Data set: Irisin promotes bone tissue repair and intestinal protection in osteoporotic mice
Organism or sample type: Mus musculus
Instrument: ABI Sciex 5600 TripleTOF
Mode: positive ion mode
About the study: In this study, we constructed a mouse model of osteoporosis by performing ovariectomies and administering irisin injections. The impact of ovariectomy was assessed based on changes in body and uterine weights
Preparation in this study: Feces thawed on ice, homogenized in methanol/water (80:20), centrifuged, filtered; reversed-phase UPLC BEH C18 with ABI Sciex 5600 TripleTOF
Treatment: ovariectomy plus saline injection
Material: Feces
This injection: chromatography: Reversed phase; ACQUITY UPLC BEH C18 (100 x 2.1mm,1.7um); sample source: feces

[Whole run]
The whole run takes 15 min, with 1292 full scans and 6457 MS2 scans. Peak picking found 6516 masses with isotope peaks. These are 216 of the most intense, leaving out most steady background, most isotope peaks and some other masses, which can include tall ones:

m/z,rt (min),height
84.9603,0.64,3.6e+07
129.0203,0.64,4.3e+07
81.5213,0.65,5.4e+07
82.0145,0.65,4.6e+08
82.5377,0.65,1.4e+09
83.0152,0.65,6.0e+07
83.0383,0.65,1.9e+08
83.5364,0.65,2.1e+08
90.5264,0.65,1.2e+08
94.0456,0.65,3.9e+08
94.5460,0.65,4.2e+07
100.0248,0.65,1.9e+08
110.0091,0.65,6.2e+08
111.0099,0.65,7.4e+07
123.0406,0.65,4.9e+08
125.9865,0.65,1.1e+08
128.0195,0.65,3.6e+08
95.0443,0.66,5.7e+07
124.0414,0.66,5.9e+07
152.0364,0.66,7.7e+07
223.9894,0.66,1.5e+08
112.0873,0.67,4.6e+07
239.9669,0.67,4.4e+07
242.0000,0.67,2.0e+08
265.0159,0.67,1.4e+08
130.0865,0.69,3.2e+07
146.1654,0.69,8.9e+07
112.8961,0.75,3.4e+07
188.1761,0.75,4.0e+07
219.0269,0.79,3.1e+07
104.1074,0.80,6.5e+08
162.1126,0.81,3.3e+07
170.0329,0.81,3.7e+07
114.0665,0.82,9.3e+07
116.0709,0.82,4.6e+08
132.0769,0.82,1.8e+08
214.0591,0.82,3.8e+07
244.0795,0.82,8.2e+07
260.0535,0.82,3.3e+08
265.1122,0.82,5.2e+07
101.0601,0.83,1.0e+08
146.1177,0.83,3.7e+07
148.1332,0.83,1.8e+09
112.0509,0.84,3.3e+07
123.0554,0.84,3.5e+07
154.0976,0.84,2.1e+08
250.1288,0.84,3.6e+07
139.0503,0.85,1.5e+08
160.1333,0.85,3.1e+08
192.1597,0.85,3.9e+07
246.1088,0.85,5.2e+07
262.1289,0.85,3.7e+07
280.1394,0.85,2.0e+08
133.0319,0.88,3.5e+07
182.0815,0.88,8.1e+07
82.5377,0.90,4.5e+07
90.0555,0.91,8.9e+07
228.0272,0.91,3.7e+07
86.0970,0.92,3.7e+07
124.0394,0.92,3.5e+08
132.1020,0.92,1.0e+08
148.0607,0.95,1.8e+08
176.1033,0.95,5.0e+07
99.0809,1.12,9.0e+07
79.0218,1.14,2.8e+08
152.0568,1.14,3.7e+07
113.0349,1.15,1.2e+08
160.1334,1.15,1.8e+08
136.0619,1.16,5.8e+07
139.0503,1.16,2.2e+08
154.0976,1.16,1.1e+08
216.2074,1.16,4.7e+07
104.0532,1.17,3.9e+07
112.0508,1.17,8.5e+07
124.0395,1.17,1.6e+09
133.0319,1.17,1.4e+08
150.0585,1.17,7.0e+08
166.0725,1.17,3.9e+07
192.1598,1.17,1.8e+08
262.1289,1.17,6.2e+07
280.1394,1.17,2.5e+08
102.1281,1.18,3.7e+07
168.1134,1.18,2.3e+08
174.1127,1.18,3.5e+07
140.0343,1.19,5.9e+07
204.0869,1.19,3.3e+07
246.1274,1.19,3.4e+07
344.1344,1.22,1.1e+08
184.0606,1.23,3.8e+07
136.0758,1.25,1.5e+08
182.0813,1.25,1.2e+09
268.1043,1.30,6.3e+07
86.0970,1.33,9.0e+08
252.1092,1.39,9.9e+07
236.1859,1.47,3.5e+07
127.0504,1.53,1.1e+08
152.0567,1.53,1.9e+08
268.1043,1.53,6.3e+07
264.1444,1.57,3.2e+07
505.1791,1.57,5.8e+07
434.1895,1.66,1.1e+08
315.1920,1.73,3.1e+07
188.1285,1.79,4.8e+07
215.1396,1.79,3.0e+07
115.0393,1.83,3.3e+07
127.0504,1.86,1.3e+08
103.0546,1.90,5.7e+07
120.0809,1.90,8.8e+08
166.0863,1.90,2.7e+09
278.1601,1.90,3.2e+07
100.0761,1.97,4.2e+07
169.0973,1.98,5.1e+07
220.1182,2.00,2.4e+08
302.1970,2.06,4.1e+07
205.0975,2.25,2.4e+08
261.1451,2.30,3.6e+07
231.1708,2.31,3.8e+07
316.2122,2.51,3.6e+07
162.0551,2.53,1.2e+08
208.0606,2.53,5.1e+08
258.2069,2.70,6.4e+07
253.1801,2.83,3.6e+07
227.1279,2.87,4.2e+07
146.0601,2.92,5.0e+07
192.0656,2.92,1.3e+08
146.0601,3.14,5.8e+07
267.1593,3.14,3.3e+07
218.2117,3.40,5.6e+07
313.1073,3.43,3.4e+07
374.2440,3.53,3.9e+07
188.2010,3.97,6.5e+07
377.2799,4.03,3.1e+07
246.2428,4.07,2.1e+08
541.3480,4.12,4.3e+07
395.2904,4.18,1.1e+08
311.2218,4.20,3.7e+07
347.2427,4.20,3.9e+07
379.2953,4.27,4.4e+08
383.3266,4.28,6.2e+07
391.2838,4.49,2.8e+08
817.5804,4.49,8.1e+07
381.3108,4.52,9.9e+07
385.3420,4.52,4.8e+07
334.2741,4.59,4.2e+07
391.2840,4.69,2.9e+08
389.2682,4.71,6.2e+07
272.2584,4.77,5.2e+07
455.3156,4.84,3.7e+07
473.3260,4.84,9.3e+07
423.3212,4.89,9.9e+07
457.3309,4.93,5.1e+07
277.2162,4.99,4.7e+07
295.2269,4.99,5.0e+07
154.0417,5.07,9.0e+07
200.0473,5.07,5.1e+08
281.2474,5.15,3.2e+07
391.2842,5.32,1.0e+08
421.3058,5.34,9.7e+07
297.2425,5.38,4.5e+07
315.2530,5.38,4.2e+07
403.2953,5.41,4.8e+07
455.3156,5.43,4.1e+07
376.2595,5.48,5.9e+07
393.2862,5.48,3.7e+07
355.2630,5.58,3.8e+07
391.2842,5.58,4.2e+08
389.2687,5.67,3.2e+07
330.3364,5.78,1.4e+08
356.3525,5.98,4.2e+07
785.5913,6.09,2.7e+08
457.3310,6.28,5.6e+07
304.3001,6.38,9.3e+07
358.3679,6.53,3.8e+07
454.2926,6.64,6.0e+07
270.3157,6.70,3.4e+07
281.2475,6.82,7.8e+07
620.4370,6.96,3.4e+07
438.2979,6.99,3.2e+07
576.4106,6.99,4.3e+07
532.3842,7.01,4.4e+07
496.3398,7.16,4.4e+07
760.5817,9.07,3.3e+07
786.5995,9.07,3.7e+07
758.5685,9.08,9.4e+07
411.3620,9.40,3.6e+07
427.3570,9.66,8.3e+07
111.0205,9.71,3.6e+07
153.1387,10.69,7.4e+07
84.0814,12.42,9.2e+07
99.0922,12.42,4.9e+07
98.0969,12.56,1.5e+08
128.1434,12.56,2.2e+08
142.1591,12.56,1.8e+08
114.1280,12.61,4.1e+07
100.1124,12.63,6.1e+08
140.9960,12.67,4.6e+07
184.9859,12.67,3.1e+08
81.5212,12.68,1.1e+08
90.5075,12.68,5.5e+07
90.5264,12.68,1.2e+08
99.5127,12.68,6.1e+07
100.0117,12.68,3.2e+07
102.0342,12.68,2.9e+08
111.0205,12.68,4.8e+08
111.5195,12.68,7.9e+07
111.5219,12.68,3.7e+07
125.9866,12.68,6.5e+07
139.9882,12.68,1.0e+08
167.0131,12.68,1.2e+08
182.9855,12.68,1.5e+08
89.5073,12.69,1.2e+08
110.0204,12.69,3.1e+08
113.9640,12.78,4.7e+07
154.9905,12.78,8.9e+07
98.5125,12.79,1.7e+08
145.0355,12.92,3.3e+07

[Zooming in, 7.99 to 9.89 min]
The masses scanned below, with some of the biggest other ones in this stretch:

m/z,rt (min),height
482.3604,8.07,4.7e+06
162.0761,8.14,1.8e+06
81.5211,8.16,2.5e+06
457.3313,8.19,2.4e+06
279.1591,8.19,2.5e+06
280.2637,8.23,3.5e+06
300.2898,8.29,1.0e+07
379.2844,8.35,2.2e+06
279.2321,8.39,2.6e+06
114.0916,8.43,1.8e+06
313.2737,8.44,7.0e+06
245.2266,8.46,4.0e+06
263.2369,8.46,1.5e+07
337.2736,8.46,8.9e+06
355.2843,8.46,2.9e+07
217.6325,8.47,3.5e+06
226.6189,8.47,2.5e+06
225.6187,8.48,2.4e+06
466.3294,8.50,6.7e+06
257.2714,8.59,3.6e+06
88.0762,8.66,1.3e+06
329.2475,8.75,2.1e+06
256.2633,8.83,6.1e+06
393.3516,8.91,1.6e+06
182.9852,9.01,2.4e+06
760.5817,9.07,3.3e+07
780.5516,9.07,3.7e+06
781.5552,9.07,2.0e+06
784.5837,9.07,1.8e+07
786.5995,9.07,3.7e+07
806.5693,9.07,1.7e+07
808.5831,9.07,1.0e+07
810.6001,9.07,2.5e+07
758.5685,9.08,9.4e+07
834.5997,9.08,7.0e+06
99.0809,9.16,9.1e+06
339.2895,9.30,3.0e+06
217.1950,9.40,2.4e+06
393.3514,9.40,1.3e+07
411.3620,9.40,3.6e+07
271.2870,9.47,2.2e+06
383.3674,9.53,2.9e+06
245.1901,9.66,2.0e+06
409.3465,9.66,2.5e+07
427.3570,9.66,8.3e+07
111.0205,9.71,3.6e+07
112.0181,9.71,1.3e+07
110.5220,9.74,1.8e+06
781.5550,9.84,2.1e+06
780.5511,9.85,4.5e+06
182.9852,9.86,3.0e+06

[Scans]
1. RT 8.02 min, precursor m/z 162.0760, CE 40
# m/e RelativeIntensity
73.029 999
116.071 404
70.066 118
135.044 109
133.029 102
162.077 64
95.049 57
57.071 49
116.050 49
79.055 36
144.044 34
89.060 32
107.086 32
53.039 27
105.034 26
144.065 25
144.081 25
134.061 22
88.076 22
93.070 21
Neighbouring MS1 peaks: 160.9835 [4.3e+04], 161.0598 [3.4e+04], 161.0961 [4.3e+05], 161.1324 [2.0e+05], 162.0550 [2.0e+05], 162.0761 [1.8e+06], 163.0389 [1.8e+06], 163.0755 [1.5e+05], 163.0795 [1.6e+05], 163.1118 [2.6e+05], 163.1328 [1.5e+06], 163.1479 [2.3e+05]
Ion formula C6H12NO4+; adduct and structure open.
Annotated peaks: 57.071 C4H9+ (loss of C2H3NO4) | 70.066 C4H8N+ (loss of C2H4O4) | 73.029 C3H5O2+ (loss of C3H7NO2) | 116.071 C5H10NO2+ (loss of CH2O2) | 162.077 precursor

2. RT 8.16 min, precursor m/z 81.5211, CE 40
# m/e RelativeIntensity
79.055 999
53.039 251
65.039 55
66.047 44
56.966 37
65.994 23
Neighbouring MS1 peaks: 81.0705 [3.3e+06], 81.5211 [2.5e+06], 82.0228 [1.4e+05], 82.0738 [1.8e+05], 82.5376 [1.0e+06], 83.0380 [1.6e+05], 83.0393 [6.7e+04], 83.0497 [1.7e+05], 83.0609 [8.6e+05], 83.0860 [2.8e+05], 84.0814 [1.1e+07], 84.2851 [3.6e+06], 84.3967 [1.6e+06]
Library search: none. Formula: undetermined. The spectrum may be mixed.

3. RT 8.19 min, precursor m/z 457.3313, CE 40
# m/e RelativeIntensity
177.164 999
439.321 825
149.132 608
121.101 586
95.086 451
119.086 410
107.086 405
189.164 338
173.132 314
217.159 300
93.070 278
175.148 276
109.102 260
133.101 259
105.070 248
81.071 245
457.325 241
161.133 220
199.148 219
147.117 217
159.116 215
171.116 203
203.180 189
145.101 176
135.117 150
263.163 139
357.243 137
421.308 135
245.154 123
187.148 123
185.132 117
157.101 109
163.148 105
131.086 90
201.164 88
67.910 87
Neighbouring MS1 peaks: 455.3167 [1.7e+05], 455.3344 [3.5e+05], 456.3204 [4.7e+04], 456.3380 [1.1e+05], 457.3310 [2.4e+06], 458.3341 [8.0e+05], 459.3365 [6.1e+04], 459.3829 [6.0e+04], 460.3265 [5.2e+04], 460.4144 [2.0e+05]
Ion formula C29H45O4+; adduct and structure open.
Annotated peaks: 81.071 C6H9+ | 93.070 C7H9+ | 95.086 C7H11+ | 105.070 C8H9+ | 107.086 C8H11+ | 109.102 C8H13+ | 119.086 C9H11+ | 121.101 C9H13+ | 131.086 C10H11+ | 133.101 C10H13+ | 135.117 C10H15+ | 145.101 C11H13+ | 147.117 C11H15+ | 149.132 C11H17+ | 157.101 C12H13+ | 159.116 C12H15+ | 161.133 C12H17+ | 163.148 C12H19+ | 173.132 C13H17+ | 175.148 C13H19+ | 177.164 C13H21+ | 187.148 C14H19+ | 189.164 C14H21+ | 199.148 C15H19+ | 201.164 C15H21+ | 203.180 C15H23+ | 217.159 C15H21O+ | 245.154 C16H21O2+ | 357.243 C23H33O3+ (loss of C6H12O) | 439.321 C29H43O3+ (loss of H2O)

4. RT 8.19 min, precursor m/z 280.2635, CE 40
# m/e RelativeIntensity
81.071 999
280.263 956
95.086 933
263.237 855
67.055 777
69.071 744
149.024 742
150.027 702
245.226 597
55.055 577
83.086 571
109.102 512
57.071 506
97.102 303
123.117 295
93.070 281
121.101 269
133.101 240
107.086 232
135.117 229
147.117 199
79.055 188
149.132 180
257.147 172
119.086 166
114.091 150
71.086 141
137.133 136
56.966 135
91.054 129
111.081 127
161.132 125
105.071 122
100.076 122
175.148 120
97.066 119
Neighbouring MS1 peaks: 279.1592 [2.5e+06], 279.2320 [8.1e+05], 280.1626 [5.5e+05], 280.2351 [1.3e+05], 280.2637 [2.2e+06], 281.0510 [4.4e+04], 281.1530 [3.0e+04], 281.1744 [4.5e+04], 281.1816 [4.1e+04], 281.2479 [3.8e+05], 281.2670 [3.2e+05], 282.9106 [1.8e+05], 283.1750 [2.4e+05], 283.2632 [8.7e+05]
A weak lead: FA 18:2 amide, C18H33NO, [M+H]+.
Annotated peaks: 55.055 C4H7+ | 57.071 C4H9+ | 67.055 C5H7+ | 69.071 C5H9+ | 71.086 C5H11+ | 79.055 C6H7+ | 81.071 C6H9+ (loss of C12H25NO) | 83.086 C6H11+ (loss of C12H23NO) | 91.054 C7H7+ | 93.070 C7H9+ (loss of C11H25NO) | 95.086 C7H11+ (loss of C11H23NO) | 97.066 C6H9O+ (loss of C12H25N) | 97.102 C7H13+ (loss of C11H21NO) | 100.076 C5H10NO+ (loss of C13H24) | 105.071 C8H9+ | 107.086 C8H11+ (loss of C10H23NO) | 109.102 C8H13+ (loss of C10H21NO) | 111.081 C7H11O+ (loss of C11H23N) | 114.091 C6H12NO+ (loss of C12H22) | 119.086 C9H11+ | 121.101 C9H13+ (loss of C9H21NO) | 123.117 C9H15+ (loss of C9H19NO) | 133.101 C10H13+ | 135.117 C10H15+ (loss of C8H19NO) | 137.133 C10H17+ (loss of C8H17NO) | 147.117 C11H15+ | 149.132 C11H17+ (loss of C7H17NO) | 280.263 precursor

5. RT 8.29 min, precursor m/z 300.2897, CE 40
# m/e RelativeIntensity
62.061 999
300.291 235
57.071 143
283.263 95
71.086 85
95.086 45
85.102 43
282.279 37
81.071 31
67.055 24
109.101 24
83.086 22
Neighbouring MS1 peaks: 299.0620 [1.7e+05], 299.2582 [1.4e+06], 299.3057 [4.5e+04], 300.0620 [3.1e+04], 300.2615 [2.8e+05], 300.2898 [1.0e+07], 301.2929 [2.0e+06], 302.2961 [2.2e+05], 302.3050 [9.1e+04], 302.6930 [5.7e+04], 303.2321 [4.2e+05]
[M+H]+, C18H37NO2, C(C)CCCCCCCCCCCCCC(=O)NCCO, Palmitoylethanolamide [level 2] Lipid shorthand: NAE 16:0. Chain isomers are possible.
Annotated peaks: 57.071 C4H9+ | 62.061 C2H8NO+ | 67.055 C5H7+ | 71.086 C5H11+ | 81.071 C6H9+ | 83.086 C6H11+ | 85.102 C6H13+ | 95.086 C7H11+ | 109.101 C8H13+ | 300.291 precursor

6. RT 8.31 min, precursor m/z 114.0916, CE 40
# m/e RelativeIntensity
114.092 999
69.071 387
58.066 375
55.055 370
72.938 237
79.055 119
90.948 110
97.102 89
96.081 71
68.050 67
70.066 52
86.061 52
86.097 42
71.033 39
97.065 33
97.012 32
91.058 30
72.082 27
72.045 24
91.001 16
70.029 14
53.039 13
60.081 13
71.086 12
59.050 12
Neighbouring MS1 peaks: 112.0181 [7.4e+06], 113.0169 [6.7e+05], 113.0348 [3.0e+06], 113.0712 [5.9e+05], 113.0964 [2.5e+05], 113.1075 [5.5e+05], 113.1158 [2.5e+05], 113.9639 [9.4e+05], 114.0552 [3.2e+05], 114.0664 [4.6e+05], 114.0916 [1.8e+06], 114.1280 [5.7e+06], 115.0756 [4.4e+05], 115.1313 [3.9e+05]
Likely Caprolactam, OC1=NCCCCC1 (C6H11NO, [M+H]+). The spectrum may be mixed.
Annotated peaks: 55.055 C4H7+ (loss of C2H5NO) | 58.066 C3H8N+ (loss of C3H4O) | 68.050 C4H6N+ (loss of C2H6O) | 69.071 C5H9+ (loss of CH3NO) | 70.066 C4H8N+ (loss of C2H4O) | 72.045 C3H6NO+ (loss of C3H6) | 72.082 C4H10N+ (loss of C2H2O) | 79.055 C6H7+ (loss of H2O + NH3) | 86.061 C4H8NO+ (loss of C2H4) | 86.097 C5H12N+ (loss of CO) | 96.081 C6H10N+ (loss of H2O) | 97.065 C6H9O+ (loss of NH3) | 114.092 precursor
Possible structures for C6H11NO [M+H]+ (probability): Caprolactam, OC1=NCCCCC1, p=0.74 | other, p=0.26

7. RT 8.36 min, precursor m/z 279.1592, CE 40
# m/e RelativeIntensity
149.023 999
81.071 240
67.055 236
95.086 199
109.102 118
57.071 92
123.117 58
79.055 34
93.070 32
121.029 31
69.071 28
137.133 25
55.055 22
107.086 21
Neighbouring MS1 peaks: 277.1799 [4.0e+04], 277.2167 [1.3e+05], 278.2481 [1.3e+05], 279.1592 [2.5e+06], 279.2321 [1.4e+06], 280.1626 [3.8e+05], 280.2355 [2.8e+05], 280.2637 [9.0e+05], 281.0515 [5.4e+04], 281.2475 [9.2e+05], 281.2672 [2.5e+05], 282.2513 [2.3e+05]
C16H22O4, [M+H]+: Dibutyl phthalate or an isomer (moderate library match). CCCCOC(=O)c1ccccc1C(=O)OCCCC.
Annotated peaks: 55.055 C4H7+ | 57.071 C4H9+ | 67.055 C5H7+ | 69.071 C5H9+ | 79.055 C6H7+ | 81.071 C6H9+ (loss of C10H14O4) | 95.086 C7H11+ (loss of C9H12O4) | 109.102 C8H13+ (loss of C8H10O4) | 121.029 C7H5O2+ (loss of C9H18O2) | 123.117 C9H15+ (loss of C7H8O4) | 149.023 C8H5O3+ (loss of C8H18O)

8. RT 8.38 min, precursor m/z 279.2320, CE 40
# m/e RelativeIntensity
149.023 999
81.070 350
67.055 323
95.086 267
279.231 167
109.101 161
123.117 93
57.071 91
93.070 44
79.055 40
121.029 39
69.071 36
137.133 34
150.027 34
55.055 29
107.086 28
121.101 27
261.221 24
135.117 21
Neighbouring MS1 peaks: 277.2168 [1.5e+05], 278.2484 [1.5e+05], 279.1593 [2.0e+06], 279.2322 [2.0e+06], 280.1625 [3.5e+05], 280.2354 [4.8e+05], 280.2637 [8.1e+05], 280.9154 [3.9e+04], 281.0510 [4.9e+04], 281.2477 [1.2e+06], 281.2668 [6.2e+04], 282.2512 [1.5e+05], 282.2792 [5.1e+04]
Ion formula C18H31O2+; adduct and structure open. Class: Fatty Acyls.
Annotated peaks: 57.071 C4H9+ | 67.055 C5H7+ | 79.055 C6H7+ | 81.070 C6H9+ (loss of C12H22O2) | 93.070 C7H9+ (loss of C11H22O2) | 95.086 C7H11+ (loss of C11H20O2) | 109.101 C8H13+ (loss of C10H18O2) | 123.117 C9H15+ (loss of C9H16O2) | 279.231 precursor

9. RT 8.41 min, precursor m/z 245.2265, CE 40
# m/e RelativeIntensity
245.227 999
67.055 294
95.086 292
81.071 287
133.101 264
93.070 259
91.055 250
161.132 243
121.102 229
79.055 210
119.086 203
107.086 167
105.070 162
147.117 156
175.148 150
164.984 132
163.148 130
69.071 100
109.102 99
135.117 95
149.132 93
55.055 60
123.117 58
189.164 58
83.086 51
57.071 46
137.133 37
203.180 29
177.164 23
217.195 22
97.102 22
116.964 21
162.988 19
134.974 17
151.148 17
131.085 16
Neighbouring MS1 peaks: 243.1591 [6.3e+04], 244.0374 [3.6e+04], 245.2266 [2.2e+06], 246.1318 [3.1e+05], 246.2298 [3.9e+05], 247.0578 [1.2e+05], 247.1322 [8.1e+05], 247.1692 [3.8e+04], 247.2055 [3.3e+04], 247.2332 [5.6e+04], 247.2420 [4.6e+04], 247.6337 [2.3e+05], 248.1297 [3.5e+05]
Ion formula C18H29+; adduct and structure open.
Annotated peaks: 55.055 C4H7+ (loss of C14H22) | 57.071 C4H9+ (loss of C14H20) | 67.055 C5H7+ (loss of C13H22) | 69.071 C5H9+ (loss of C13H20) | 79.055 C6H7+ (loss of C12H22) | 81.071 C6H9+ (loss of C12H20) | 83.086 C6H11+ (loss of C12H18) | 91.055 C7H7+ (loss of C11H22) | 93.070 C7H9+ (loss of C11H20) | 95.086 C7H11+ (loss of C11H18) | 97.102 C7H13+ (loss of C11H16) | 105.070 C8H9+ (loss of C10H20) | 107.086 C8H11+ (loss of C10H18) | 109.102 C8H13+ (loss of C10H16) | 119.086 C9H11+ (loss of C9H18) | 121.102 C9H13+ (loss of C9H16) | 123.117 C9H15+ (loss of C9H14) | 131.085 C10H11+ (loss of C8H18) | 133.101 C10H13+ (loss of C8H16) | 135.117 C10H15+ (loss of C8H14) | 137.133 C10H17+ (loss of C8H12) | 147.117 C11H15+ (loss of C7H14) | 149.132 C11H17+ (loss of C7H12) | 151.148 C11H19+ (loss of C7H10) | 161.132 C12H17+ (loss of C6H12) | 163.148 C12H19+ (loss of C6H10) | 175.148 C13H19+ (loss of C5H10) | 177.164 C13H21+ (loss of C5H8) | 189.164 C14H21+ (loss of C4H8) | 203.180 C15H23+ (loss of C3H6) | 245.227 precursor

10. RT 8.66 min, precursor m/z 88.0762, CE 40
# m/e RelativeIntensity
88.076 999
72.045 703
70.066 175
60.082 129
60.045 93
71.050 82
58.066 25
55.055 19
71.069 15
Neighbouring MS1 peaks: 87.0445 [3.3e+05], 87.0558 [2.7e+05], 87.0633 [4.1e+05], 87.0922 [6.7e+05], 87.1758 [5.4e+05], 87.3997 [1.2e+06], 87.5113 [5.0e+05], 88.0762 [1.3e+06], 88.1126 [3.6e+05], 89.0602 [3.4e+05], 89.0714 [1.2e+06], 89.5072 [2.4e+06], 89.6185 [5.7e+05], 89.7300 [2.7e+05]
Ion C4H10NO+, likely [M+H]+ of C4H9NO; structure open. The spectrum may be mixed.
Annotated peaks: 60.045 C2H6NO+ (loss of C2H4) | 60.082 C3H10N+ (loss of CO) | 70.066 C4H8N+ (loss of H2O) | 71.050 C4H7O+ (loss of NH3) | 72.045 C3H6NO+ (loss of CH4) | 88.076 precursor
Possible structures for C4H9NO [M+H]+ (probability): Dimethylacetamide, CC(=O)N(C)C, p=0.32 | Isobutyramide, CC(C)C(N)=O, p=0.13 | Butyramide, CCCC(N)=O, p=0.07 | 2-methylazetidin-2-ol, CC1(O)CCN1, p=0.06 | 2-amino-2-methylcyclopropan-1-ol, CC1(N)CC1O, p=0.04 | other, p=0.38

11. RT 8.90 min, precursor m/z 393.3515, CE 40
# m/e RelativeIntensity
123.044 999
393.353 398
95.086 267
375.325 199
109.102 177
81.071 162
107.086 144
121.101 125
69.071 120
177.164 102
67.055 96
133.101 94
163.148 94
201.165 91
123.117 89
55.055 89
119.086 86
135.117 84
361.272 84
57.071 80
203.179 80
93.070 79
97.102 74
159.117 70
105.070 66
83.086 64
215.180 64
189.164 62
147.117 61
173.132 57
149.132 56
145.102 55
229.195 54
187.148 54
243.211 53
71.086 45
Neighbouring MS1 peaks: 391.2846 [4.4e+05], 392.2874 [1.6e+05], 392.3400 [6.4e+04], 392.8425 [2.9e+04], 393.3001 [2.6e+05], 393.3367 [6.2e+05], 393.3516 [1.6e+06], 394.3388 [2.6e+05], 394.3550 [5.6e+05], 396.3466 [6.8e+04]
Ion formula C29H45+; adduct and structure open. Another ion of the same compound would help confirm this.

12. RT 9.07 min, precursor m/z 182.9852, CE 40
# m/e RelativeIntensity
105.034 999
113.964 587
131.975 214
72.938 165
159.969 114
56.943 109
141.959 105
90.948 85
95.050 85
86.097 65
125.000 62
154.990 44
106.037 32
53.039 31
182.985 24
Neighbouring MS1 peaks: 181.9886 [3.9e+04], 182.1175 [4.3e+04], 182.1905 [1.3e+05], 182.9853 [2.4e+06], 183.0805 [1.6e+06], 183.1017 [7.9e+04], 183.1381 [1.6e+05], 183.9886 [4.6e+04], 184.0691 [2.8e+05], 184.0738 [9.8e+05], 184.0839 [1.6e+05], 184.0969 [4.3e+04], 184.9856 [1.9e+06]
Reads as inorganic or metal-containing ion.

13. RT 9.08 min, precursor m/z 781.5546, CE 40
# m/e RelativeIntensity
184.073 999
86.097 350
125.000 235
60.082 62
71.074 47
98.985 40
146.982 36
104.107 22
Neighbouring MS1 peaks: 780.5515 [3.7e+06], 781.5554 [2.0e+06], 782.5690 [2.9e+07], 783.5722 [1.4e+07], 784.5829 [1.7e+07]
Ion formula C42H80NNaO8P+; adduct and structure open. The selected precursor is its M+1 isotope peak.

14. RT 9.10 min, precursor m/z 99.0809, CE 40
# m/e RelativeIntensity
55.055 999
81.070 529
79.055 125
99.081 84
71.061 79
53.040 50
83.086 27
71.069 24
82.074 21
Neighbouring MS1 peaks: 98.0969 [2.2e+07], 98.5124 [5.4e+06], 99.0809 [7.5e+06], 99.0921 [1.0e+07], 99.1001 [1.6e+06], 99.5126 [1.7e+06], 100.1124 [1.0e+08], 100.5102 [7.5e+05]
Ion C6H11O+, likely [M+H]+ of C6H10O; structure open. The spectrum may be mixed.
Annotated peaks: 53.040 C4H5+ (loss of C2H6O) | 55.055 C4H7+ (loss of C2H4O) | 81.070 C6H9+ (loss of H2O) | 99.081 precursor
Possible structures for C6H10O [M+H]+ (probability): Mesityl oxide, CC(=O)C=C(C)C, p=0.41 | 2-Methyl-2-pentenal, CCC=C(C)C=O, p=0.05 | 4-Methyl-2-pentenal, CC(C)C=CC=O, p=0.03 | other, p=0.51

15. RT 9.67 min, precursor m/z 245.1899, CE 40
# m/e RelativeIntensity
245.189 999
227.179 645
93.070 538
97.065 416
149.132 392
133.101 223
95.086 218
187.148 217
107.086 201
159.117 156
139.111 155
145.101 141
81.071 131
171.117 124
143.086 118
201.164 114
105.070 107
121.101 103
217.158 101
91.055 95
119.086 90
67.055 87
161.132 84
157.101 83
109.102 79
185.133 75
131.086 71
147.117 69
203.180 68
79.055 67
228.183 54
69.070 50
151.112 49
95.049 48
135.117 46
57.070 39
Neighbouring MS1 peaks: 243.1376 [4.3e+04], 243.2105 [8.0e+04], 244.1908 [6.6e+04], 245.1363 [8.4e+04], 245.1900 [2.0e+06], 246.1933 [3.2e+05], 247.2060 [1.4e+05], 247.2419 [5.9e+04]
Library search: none. Formula: undetermined. Mass differences fit C2H4 to 217.158, C2H2O to 203.180. Small ions: 171.117 C13H15+, 161.132 C12H17+, 159.117 C12H15+, 157.101 C12H13+, 149.132 C11H17+, 147.117 C11H15+, 145.101 C11H13+, 143.086 C11H11+, 135.117 C10H15+, 133.101 C10H13+, 131.086 C10H11+, 121.101 C9H13+, 119.086 C9H11+, 109.102 C8H13+, 107.086 C8H11+, 105.070 C8H9+, 97.065 C6H9O+, 95.086 C7H11+, 95.049 C6H7O+, 93.070 C7H9+, 91.055 C7H7+, 81.071 C6H9+, 79.055 C6H7+, 69.070 C5H9+, 67.055 C5H7+, 57.070 C4H9+.

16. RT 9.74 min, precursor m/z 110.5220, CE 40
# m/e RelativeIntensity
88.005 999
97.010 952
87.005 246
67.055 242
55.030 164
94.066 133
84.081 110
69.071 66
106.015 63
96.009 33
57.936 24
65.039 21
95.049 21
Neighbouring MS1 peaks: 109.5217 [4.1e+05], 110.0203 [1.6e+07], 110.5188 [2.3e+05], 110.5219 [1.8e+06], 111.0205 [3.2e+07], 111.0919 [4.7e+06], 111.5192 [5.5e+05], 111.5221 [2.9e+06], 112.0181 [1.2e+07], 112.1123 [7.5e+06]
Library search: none. Formula: undetermined. The spectrum may be mixed.

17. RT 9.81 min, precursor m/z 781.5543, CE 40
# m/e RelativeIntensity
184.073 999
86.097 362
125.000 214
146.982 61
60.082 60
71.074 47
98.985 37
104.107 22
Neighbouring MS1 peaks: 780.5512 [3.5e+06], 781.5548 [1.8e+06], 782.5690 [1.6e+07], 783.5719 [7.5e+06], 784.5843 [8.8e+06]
Ion formula C42H80NNaO8P+; adduct and structure open. The selected precursor is its M+1 isotope peak.

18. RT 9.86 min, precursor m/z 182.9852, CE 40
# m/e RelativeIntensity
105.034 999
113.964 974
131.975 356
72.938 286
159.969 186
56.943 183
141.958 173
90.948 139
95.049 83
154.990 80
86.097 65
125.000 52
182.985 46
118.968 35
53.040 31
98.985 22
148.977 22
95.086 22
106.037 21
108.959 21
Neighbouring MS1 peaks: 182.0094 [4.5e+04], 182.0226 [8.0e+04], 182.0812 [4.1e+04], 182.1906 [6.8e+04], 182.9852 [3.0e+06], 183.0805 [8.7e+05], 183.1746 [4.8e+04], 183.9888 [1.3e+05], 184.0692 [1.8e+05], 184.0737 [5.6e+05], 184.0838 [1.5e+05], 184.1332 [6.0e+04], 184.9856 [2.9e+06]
Reads as inorganic or metal-containing ion.

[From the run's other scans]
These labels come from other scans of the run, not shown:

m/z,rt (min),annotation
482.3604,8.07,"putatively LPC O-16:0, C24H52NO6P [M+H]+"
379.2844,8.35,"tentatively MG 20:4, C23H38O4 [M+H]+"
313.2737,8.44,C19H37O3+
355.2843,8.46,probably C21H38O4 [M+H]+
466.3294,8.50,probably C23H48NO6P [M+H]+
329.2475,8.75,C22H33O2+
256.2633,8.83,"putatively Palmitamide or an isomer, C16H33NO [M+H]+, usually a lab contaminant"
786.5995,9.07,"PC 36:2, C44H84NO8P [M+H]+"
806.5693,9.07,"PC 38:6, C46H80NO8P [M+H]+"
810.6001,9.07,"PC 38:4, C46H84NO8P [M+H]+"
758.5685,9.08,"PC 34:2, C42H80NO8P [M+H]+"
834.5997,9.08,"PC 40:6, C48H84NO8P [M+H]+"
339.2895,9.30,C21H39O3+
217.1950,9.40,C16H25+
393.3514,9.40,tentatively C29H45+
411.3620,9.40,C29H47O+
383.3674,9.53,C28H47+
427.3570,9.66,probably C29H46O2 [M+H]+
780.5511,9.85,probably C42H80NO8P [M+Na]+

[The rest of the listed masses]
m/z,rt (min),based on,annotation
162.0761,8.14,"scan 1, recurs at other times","C6H12NO4+ (perhaps background, or a peak's tail)"
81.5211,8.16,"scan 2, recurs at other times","unassigned (perhaps background, or a peak's tail)"
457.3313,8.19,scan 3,C29H45O4+
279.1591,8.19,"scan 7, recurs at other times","tentatively Dibutyl phthalate or an isomer, C16H22O4 [M+H]+, usually a lab contaminant (perhaps background, or a peak's tail)"
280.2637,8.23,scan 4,"tentatively FA 18:2 amide, C18H33NO [M+H]+"
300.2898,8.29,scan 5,"putatively Palmitoylethanolamide or an isomer, C18H37NO2 [M+H]+"
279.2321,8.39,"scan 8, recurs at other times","C18H31O2+ (perhaps background, or a peak's tail)"
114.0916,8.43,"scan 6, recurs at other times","likely Caprolactam, C6H11NO [M+H]+ (the spectrum may be mixed), usually a lab contaminant (perhaps background, or a peak's tail)"
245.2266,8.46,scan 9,C18H29+
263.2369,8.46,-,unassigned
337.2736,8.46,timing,probably [M+H-H2O]+ of the molecule that gives 355.2843 (C21H38O4)
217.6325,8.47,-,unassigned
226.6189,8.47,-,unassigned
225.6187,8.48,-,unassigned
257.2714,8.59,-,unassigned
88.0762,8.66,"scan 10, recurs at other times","probably C4H9NO [M+H]+ (the spectrum may be mixed) (perhaps background, or a peak's tail)"
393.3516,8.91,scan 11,probably C29H45+
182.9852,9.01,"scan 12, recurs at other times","probably an inorganic or metal-containing ion (perhaps background, or a peak's tail)"
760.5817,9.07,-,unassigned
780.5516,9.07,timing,probably [M+Na]+ of the molecule that gives 758.5685 (PC 34:2)
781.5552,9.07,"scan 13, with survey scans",probably an isotope peak of 780.5516
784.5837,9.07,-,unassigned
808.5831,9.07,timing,probably [M+Na]+ of the molecule that gives 786.5995 (PC 36:2)
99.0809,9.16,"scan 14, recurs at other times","probably C6H10O [M+H]+ (the spectrum may be mixed) (perhaps background, or a peak's tail)"
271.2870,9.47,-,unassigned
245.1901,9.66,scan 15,unassigned
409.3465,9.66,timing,probably [M+H-H2O]+ of the molecule that gives 427.3570 (C29H46O2)
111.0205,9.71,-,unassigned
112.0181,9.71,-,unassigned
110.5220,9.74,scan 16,unassigned
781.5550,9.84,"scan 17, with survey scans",probably an isotope peak of 780.5511
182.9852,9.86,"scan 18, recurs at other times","probably an inorganic or metal-containing ion (perhaps background, or a peak's tail)"

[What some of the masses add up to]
- At 8.46 min, 2 masses probably come from one molecule, C21H38O4: 355.2843 [M+H]+ and 337.2736 [M+H-H2O]+.
- At 9.07 min, 2 masses probably come from one molecule, PC 36:2 (C44H84NO8P): 786.5995 [M+H]+ and 808.5831 [M+Na]+.
- At 9.08 min, 2 masses probably come from one molecule, PC 34:2 (C42H80NO8P): 758.5685 [M+H]+ and 780.5516 [M+Na]+.
- At 9.66 min, 2 masses probably come from one molecule, C29H46O2: 427.3570 [M+H]+ and 409.3465 [M+H-H2O]+.